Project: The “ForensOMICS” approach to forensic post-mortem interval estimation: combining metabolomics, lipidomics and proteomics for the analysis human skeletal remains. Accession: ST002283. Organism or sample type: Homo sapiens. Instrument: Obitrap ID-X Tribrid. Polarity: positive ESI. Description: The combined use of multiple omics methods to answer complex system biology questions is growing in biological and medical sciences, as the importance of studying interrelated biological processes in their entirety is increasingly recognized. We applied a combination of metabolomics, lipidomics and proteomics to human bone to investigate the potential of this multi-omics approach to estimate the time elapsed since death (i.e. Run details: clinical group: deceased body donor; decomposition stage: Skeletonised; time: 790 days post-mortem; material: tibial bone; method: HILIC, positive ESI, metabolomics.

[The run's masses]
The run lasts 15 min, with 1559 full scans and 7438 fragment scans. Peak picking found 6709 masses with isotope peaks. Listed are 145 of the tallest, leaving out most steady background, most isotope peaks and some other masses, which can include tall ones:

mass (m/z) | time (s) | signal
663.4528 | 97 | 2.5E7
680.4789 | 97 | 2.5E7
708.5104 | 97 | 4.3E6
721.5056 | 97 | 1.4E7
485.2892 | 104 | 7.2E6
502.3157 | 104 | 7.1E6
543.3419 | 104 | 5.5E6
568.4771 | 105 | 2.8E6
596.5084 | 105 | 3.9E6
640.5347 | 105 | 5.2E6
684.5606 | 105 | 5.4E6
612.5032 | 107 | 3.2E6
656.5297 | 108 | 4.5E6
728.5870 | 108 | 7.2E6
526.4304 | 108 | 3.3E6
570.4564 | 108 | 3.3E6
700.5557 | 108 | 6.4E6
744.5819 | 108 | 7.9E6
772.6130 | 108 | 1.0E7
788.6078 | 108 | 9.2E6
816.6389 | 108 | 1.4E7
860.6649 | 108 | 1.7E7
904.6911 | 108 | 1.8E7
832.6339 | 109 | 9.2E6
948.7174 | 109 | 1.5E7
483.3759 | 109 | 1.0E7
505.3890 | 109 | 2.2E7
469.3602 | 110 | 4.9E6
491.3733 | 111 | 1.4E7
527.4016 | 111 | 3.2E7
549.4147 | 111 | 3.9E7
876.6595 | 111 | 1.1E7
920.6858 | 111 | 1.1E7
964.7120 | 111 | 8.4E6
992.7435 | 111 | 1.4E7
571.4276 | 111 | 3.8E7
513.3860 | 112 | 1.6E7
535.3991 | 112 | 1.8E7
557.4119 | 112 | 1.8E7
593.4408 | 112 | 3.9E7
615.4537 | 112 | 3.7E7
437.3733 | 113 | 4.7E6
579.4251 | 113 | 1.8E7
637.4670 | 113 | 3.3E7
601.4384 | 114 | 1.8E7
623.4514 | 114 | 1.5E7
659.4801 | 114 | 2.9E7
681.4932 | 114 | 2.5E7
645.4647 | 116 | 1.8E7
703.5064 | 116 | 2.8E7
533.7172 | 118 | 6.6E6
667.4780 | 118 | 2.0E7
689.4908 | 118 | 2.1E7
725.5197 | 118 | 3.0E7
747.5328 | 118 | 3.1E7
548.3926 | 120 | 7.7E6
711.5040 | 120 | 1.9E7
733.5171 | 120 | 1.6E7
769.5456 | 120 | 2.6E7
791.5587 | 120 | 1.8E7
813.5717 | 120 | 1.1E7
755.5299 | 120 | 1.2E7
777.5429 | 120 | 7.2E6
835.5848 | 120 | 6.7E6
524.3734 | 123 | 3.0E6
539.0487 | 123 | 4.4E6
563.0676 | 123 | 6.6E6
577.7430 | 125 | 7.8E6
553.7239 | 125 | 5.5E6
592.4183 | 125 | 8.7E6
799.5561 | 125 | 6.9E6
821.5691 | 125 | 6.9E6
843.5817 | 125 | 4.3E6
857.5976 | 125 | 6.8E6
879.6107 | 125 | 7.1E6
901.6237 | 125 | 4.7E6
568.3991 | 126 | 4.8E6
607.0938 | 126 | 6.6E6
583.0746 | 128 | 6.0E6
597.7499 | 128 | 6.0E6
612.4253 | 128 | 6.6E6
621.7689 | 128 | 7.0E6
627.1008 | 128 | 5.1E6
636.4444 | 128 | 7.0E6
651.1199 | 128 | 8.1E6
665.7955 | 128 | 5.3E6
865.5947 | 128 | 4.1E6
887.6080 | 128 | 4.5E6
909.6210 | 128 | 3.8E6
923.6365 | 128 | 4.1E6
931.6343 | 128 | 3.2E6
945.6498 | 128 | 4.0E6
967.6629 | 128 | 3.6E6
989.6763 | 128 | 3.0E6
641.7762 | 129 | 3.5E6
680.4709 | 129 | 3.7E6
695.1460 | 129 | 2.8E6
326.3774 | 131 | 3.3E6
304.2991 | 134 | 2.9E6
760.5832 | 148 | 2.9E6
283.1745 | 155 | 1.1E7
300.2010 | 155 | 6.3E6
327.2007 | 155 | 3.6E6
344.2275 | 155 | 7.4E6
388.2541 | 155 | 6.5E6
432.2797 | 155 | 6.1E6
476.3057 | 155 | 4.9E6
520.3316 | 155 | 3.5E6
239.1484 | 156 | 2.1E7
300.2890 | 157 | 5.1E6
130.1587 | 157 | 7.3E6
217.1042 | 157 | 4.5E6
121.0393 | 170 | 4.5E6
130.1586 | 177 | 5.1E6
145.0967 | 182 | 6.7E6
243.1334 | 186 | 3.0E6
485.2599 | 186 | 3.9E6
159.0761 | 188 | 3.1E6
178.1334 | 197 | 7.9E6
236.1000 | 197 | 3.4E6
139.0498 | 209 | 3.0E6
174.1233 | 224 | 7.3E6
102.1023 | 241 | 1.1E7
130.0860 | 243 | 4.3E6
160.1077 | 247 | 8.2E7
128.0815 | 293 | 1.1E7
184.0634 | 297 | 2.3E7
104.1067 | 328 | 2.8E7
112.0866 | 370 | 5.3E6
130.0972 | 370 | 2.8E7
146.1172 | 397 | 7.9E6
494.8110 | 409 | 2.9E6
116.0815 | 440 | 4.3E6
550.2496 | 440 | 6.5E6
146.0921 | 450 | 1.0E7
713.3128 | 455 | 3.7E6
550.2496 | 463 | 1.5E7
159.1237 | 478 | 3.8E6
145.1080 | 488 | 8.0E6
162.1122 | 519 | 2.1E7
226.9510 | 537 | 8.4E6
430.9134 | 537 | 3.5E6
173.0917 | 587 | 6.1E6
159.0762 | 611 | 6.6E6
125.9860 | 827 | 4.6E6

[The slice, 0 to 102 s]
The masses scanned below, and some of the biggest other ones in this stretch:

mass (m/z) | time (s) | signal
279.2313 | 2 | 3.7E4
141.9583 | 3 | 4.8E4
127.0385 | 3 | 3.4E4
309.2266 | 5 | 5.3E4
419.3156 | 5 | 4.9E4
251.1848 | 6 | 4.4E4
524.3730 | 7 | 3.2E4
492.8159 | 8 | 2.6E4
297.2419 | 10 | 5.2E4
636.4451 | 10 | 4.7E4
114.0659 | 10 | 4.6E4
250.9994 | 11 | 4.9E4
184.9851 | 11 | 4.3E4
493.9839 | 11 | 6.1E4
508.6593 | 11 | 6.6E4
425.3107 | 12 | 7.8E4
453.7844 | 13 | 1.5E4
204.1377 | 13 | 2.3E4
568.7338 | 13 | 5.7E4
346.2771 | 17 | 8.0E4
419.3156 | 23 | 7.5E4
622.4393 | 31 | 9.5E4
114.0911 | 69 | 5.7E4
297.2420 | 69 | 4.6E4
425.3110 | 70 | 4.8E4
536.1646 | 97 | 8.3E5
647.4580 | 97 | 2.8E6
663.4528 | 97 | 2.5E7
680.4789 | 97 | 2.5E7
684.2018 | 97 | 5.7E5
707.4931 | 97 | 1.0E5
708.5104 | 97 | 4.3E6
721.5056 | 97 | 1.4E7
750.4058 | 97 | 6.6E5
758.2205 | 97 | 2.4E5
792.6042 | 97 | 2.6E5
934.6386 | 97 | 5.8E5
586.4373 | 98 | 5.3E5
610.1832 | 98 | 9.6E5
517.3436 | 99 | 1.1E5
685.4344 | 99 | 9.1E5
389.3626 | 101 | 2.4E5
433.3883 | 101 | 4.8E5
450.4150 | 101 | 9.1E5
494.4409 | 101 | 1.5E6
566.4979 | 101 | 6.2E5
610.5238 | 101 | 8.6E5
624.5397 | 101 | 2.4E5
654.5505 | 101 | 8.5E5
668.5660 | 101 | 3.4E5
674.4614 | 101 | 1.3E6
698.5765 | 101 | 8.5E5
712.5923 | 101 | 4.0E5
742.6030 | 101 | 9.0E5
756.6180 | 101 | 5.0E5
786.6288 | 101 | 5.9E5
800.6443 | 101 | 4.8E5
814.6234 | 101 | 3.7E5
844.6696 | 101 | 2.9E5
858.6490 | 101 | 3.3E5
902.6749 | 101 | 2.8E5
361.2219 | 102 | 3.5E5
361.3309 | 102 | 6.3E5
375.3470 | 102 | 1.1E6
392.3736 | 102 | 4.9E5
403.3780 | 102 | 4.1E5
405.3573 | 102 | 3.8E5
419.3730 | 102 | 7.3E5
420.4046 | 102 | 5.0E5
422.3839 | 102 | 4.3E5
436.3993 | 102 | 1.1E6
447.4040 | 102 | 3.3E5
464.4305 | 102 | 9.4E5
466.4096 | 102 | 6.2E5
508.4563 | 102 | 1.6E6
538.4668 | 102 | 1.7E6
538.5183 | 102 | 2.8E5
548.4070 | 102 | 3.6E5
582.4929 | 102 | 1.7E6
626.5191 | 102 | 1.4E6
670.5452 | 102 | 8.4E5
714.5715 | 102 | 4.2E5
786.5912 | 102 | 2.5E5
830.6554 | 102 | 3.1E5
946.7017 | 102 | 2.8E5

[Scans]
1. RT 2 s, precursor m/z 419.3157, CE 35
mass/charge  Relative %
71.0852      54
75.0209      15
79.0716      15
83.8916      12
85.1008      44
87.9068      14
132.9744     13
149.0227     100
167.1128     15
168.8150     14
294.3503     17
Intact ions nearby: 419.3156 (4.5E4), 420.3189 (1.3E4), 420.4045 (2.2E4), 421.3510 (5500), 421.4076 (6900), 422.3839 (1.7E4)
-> Likely formula C26H42O4 ([M+H]+, ion C26H43O4+). Likely class: Benzene and substituted derivatives. A better scan would help confirm this.
Assigned peaks:
  149.0227 = C8H5O3+
  85.1008 = C6H13+
  71.0852 = C5H11+

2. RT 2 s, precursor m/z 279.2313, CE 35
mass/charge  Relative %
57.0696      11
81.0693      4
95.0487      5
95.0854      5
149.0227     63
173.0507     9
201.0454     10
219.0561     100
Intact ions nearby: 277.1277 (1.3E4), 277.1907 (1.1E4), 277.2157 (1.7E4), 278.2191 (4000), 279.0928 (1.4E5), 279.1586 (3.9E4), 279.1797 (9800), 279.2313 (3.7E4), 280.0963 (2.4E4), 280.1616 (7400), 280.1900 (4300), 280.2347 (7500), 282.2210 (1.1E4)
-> Ion formula C18H31O2+; adduct and structure open. This ion alone may not settle the call. Some main peaks are unassigned, so the spectrum may be mixed. The spectrum may be mixed.

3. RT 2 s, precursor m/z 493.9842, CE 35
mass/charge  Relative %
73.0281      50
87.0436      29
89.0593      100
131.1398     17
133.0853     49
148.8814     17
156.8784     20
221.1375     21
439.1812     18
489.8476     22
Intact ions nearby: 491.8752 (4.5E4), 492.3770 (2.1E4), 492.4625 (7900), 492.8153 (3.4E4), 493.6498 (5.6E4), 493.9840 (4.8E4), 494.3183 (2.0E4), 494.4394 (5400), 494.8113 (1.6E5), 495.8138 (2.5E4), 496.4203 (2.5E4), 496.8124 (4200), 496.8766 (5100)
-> No formula scored well. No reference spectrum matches. The spectrum may be mixed.

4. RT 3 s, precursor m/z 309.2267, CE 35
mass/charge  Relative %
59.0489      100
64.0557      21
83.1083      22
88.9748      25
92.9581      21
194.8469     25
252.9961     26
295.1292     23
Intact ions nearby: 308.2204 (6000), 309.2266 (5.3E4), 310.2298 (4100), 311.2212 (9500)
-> Tentatively PPG (5), CC(O)COC(C)COC(C)COC(C)COC(C)CO (C15H32O6, [M+H]+). Some main peaks are unassigned, so the spectrum may be mixed.

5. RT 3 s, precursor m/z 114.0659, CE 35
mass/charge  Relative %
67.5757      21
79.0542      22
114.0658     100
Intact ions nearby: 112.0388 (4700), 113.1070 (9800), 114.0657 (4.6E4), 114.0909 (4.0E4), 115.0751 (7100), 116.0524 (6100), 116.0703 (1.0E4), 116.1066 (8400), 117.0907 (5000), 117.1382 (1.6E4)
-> Tentative composition C4H8N3O+. A better scan would help confirm this.

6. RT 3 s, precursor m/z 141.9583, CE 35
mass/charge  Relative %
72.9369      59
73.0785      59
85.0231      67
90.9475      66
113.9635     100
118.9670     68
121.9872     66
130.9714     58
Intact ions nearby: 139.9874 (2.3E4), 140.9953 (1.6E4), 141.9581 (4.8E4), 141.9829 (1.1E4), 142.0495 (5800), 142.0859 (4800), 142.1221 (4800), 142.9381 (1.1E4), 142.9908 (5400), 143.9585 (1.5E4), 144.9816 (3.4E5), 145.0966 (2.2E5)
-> Likely inorganic or metal-containing ion.

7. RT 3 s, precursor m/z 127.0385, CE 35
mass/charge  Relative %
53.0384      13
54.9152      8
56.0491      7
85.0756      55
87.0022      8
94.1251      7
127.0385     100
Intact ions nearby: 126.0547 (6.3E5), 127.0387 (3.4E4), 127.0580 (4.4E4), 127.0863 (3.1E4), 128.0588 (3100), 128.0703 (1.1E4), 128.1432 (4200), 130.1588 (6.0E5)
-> Tentative composition C6H7O3+. A better scan would help confirm this. The spectrum may be mixed.

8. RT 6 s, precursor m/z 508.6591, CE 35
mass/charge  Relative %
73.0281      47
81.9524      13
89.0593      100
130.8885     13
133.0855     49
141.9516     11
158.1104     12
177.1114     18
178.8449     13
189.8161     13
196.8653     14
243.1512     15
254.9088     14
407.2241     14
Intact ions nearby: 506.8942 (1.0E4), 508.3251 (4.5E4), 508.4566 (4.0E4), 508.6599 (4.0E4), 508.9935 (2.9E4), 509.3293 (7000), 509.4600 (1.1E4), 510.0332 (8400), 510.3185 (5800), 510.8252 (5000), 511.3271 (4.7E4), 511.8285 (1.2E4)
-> No formula scored well. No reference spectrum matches. The spectrum may be mixed.

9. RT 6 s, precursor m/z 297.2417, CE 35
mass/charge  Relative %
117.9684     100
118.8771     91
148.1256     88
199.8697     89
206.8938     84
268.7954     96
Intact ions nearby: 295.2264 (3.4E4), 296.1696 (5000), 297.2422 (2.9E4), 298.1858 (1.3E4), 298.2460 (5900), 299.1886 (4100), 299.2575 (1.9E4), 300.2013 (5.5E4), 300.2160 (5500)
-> Tentative composition C18H33O3+. A better scan would help confirm this. Some main peaks are unassigned, so the spectrum may be mixed.

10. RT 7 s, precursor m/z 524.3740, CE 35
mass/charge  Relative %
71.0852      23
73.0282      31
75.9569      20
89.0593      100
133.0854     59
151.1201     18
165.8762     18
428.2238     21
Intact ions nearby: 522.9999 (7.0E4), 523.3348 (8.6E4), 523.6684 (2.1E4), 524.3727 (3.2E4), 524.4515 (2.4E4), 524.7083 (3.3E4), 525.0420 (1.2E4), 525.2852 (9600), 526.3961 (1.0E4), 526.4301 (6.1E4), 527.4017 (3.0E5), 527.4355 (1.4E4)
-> No formula scored well. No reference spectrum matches. The spectrum may be mixed.

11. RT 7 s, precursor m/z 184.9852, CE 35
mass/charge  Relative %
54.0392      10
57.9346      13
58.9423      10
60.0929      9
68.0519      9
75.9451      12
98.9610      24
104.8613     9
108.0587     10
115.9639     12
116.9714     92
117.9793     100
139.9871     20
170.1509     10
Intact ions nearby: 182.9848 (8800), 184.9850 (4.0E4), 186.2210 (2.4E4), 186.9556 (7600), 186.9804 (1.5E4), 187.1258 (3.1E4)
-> Likely inorganic or metal-containing ion.

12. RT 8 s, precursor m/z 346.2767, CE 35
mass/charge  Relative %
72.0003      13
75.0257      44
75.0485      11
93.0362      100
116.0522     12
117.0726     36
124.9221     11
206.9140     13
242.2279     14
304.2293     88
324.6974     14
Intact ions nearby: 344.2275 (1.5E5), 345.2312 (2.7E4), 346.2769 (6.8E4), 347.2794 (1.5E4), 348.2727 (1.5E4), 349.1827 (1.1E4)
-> Losses from the precursor: C3H6 to 304.2293. Ranked ion formulas (unconfirmed): C19H40NO2S+ 0.32. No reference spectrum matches.

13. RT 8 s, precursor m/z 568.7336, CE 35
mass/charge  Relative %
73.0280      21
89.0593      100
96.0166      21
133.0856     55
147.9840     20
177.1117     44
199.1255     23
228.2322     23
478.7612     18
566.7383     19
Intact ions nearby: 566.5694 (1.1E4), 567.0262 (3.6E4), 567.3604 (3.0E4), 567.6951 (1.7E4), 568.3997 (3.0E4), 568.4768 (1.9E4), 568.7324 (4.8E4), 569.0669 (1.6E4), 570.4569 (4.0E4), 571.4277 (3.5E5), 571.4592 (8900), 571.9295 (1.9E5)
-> No formula scored well. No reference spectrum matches. The spectrum may be mixed.

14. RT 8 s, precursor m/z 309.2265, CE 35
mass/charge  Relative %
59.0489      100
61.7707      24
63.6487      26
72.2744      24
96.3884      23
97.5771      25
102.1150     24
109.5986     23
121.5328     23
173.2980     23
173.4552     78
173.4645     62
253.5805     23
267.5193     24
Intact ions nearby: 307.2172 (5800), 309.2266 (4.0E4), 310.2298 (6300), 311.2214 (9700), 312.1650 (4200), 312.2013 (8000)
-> Tentative composition C15H33O6+. A better scan would help confirm this. Some main peaks are unassigned, so the spectrum may be mixed.

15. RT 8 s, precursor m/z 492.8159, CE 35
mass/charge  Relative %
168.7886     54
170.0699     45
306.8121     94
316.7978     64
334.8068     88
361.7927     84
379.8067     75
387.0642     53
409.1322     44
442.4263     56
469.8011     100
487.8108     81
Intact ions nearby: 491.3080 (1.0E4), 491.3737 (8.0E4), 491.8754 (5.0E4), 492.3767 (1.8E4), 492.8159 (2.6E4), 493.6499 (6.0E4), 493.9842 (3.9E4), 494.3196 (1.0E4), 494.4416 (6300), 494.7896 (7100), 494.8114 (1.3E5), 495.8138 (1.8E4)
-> Likely inorganic or metal-containing ion.

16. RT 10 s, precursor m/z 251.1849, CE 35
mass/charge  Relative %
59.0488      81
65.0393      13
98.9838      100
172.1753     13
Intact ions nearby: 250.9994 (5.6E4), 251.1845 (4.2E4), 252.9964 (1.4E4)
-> Ion formula C12H27O5+; adduct and structure open. A better scan would help confirm this. Some main peaks are unassigned, so the spectrum may be mixed. The spectrum may be mixed.

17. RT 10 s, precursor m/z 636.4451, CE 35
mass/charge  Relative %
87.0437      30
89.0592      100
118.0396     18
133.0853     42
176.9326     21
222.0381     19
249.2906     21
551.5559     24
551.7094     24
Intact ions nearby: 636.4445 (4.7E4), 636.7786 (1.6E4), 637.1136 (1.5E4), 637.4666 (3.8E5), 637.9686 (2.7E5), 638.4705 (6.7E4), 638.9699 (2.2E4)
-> Tentative composition C36H62NO8+. A better scan would help confirm this.
Assigned peaks:
  222.0381 = C10H8NO5+
  87.0437 = C4H7O2+

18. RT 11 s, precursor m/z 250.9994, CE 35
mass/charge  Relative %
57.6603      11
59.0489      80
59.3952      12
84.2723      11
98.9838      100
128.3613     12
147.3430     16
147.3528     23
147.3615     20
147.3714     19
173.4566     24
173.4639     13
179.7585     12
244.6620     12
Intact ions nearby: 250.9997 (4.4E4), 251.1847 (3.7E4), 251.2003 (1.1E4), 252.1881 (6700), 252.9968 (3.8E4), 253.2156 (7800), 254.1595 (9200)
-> Tentative composition C6H14Cl2O4P+. Some main peaks are unassigned, so the spectrum may be mixed. The spectrum may be mixed.

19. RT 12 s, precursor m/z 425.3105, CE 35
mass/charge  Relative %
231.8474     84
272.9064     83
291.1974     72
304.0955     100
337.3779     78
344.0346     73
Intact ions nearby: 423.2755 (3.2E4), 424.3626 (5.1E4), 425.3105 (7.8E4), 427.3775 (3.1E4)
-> Tentative composition C21H45O8+. A better scan would help confirm this. Some main peaks are unassigned, so the spectrum may be mixed.

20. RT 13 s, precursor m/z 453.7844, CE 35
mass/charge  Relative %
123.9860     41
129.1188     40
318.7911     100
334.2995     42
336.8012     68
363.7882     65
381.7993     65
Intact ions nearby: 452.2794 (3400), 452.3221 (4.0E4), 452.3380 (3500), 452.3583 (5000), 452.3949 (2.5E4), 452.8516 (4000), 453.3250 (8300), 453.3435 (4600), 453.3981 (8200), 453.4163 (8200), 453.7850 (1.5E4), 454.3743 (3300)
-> Likely inorganic or metal-containing ion. The spectrum may be mixed.

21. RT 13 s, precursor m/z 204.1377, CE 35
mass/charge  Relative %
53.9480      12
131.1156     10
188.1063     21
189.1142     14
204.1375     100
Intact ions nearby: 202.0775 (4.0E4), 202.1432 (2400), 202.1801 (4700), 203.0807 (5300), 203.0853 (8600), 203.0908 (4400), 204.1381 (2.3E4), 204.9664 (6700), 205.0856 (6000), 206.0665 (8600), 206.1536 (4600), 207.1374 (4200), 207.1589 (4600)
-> Ion formula C13H18NO+; adduct and structure open.
Ranked candidates for C13H17NO [M+H]+:
  5-methoxy-1,3,3-trimethyl-2-methylideneindole, C=C1N(C)c2ccc(OC)cc2C1(C)C 10%
  (1,3,3-trimethyl-2-methylideneindol-6-yl)methanol, C=C1N(C)c2cc(CO)ccc2C1(C)C 4%
  something else 86%
Assigned peaks:
  204.1375 = precursor
  189.1142 = C12H15NO+•
  188.1063 = C12H14NO+ loss of CH4

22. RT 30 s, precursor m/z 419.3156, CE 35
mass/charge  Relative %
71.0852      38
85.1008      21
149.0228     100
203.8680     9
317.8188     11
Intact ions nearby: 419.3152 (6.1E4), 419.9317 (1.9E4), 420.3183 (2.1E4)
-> Ion formula C26H43O4+; adduct and structure open. Likely class: Benzene and substituted derivatives.
Assigned peaks:
  149.0228 = C8H5O3+
  85.1008 = C6H13+
  71.0852 = C5H11+

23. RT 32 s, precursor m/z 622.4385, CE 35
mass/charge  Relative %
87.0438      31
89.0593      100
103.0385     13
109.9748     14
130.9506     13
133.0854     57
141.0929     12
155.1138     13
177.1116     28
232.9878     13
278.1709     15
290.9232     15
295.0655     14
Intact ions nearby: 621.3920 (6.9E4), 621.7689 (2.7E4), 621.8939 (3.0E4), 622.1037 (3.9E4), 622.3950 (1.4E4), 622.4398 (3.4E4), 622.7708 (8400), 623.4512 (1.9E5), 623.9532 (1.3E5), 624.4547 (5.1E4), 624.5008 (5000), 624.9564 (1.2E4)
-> No formula scored well. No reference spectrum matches. The spectrum may be mixed.

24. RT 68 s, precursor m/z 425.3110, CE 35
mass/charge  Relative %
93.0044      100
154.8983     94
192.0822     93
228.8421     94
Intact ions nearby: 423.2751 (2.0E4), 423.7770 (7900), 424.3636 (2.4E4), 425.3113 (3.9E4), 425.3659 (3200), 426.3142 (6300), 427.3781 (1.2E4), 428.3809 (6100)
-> Tentative composition C21H45O8+. A better scan would help confirm this. Some main peaks are unassigned, so the spectrum may be mixed.

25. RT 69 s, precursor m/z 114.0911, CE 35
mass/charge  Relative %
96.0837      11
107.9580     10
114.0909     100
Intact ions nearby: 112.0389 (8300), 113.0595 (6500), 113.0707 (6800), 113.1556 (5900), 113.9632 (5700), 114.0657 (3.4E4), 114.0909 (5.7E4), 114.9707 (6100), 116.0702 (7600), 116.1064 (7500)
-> Ion formula C6H12NO+; adduct and structure open. A better scan would help confirm this.

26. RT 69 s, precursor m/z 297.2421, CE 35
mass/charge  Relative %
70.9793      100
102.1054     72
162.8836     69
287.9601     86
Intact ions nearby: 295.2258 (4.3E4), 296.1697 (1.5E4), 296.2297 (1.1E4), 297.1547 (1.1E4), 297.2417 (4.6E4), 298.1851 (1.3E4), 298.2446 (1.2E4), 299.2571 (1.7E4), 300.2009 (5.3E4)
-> Ion formula C18H33O3+; adduct and structure open. A better scan would help confirm this. Some main peaks are unassigned, so the spectrum may be mixed.

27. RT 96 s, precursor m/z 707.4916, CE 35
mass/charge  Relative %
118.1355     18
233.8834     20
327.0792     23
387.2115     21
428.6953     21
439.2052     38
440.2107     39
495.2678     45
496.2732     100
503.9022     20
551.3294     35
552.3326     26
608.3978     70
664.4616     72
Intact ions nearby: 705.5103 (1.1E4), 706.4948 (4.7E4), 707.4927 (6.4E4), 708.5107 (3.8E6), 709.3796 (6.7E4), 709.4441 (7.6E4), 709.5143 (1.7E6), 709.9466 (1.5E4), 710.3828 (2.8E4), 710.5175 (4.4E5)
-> Ranked ion formulas (unconfirmed): C50H63N2O+ 0.08. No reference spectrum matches.

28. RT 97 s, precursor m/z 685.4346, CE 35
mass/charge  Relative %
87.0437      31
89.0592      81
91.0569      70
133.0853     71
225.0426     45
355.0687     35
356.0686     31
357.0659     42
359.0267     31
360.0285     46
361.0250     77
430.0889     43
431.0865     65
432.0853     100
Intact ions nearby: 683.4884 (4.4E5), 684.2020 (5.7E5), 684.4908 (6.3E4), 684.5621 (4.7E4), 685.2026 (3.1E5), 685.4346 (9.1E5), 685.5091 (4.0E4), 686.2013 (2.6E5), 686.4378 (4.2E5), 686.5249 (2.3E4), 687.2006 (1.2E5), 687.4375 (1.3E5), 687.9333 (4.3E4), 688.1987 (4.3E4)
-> Ion formula C42H63NaO4P+; adduct and structure open. This ion alone may not settle the call.

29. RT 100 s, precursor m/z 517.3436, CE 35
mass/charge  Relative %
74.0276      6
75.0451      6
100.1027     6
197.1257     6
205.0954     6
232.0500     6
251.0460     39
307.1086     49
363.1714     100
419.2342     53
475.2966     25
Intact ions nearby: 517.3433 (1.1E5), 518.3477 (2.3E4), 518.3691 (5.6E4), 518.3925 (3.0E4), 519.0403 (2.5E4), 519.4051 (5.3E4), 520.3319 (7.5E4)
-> Tentative composition C31H50O4P+.
Ranked candidates for C31H49O4P [M+H]+:
  CC(C)OP(=O)(Oc1ccc(C(C)(C)C)cc1C(C)(C)C)Oc1ccc(C(C)(C)C)cc1C(C)(C)C (in silico) 12%
  something else 88%
Assigned peaks:
  475.2966 = C28H44O4P+ loss of C3H6
  419.2342 = C24H36O4P+ loss of C7H14
  363.1714 = C20H28O4P+
  307.1086 = C16H20O4P+
  251.0460 = C12H12O4P+

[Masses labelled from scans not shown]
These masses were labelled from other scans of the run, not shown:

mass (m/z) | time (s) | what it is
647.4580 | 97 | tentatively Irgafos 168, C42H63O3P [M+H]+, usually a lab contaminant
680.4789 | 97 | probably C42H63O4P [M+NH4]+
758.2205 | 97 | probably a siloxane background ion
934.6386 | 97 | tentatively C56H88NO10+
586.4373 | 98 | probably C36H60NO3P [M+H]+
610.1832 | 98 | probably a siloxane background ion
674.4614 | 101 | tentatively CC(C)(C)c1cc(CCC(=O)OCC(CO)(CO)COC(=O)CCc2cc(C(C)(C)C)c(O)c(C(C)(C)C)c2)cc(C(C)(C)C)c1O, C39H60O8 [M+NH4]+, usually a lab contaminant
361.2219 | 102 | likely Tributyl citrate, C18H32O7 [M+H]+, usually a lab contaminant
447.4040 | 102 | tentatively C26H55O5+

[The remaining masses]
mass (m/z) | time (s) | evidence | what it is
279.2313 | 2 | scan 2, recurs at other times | probably C18H31O2+ (the spectrum may be mixed) (perhaps background, or a peak's tail)
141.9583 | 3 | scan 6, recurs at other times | probably an inorganic or metal-containing ion (perhaps background, or a peak's tail)
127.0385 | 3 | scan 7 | tentatively C6H7O3+ (the spectrum may be mixed)
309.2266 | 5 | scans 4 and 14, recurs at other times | tentatively PPG (5), C15H32O6 [M+H]+ (the spectrum may be mixed), usually a lab contaminant (perhaps background, or a peak's tail)
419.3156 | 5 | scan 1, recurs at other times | probably C26H42O4 [M+H]+ (perhaps background, or a peak's tail)
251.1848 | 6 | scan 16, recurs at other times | probably C12H27O5+ (the spectrum may be mixed) (perhaps background, or a peak's tail)
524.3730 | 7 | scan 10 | unknown
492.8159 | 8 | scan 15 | probably an inorganic or metal-containing ion
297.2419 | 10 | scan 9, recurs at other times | tentatively C18H33O3+ (the spectrum may be mixed) (perhaps background, or a peak's tail)
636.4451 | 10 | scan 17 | tentatively C36H62NO8+
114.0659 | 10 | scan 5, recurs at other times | tentatively C4H8N3O+ (perhaps background, or a peak's tail)
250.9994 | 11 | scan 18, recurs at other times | tentatively C6H14Cl2O4P+ (the spectrum may be mixed) (perhaps background, or a peak's tail)
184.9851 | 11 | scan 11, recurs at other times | probably an inorganic or metal-containing ion (perhaps background, or a peak's tail)
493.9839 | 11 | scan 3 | unknown
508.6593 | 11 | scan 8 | unknown
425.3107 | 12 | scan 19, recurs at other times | tentatively C21H45O8+ (the spectrum may be mixed) (perhaps background, or a peak's tail)
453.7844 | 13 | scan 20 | probably an inorganic or metal-containing ion
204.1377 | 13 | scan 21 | C13H18NO+
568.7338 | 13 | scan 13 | unknown
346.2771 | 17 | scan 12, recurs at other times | unknown (perhaps background, or a peak's tail)
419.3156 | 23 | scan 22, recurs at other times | C26H43O4+ (perhaps background, or a peak's tail)
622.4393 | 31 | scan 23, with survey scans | probably an isotope peak of 621.7692
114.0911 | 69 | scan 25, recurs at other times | probably C6H12NO+ (perhaps background, or a peak's tail)
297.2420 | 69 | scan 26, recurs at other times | probably C18H33O3+ (the spectrum may be mixed) (perhaps background, or a peak's tail)
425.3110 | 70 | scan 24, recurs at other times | tentatively C21H45O8+ (the spectrum may be mixed) (perhaps background, or a peak's tail)
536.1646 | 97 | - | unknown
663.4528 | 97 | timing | probably [M+H]+ of the molecule that gives 680.4789 (C42H63O4P)
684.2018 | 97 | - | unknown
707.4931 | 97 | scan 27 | unknown
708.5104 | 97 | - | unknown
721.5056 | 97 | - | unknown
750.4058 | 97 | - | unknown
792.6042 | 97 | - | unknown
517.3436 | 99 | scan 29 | tentatively C31H50O4P+
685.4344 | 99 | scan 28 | probably C42H63NaO4P+
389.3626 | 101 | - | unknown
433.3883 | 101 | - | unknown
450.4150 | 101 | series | likely a PEG-type polymer or detergent, one of a series 44.026 Da apart in neutral mass
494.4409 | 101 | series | likely a PEG-type polymer or detergent, one of a series 44.026 Da apart in neutral mass
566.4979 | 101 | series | likely a PEG-type polymer or detergent, one of a series 44.026 Da apart in neutral mass
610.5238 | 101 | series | likely a PEG-type polymer or detergent, one of a series 44.026 Da apart in neutral mass
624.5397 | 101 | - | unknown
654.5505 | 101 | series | likely a PEG-type polymer or detergent, one of a series 44.026 Da apart in neutral mass
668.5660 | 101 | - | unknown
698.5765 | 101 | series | likely a PEG-type polymer or detergent, one of a series 44.026 Da apart in neutral mass
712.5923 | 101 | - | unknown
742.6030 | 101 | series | likely a PEG-type polymer or detergent, one of a series 44.026 Da apart in neutral mass
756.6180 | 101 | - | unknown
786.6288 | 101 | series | likely a PEG-type polymer or detergent, one of a series 44.026 Da apart in neutral mass
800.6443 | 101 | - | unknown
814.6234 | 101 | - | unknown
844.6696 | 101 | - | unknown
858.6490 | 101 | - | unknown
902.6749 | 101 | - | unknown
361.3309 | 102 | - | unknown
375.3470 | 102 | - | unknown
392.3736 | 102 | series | likely a PEG-type polymer or detergent, one of a series 44.026 Da apart in neutral mass
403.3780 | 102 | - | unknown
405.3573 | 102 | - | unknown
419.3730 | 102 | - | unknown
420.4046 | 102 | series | likely a PEG-type polymer or detergent, one of a series 44.026 Da apart in neutral mass
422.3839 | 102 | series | likely a PEG-type polymer or detergent, one of a series 44.026 Da apart in neutral mass
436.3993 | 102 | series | likely a PEG-type polymer or detergent, one of a series 44.026 Da apart in neutral mass
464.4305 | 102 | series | likely a PEG-type polymer or detergent, one of a series 44.026 Da apart in neutral mass
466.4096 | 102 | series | likely a PEG-type polymer or detergent, one of a series 44.026 Da apart in neutral mass
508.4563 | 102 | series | likely a PEG-type polymer or detergent, one of a series 44.026 Da apart in neutral mass
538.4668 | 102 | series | likely a PEG-type polymer or detergent, one of a series 44.026 Da apart in neutral mass
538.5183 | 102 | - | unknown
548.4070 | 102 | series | likely a PEG-type polymer or detergent, one of a series 44.026 Da apart in neutral mass
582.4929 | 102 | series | likely a PEG-type polymer or detergent, one of a series 44.026 Da apart in neutral mass
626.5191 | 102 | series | likely a PEG-type polymer or detergent, one of a series 44.026 Da apart in neutral mass
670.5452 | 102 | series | likely a PEG-type polymer or detergent, one of a series 44.026 Da apart in neutral mass
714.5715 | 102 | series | likely a PEG-type polymer or detergent, one of a series 44.026 Da apart in neutral mass
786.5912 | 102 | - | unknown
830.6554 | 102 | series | likely a PEG-type polymer or detergent, one of a series 44.026 Da apart in neutral mass
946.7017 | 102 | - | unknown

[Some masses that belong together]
- At 97 s, 2 masses probably come from one molecule, C42H63O4P: 680.4789 [M+NH4]+ and 663.4528 [M+H]+.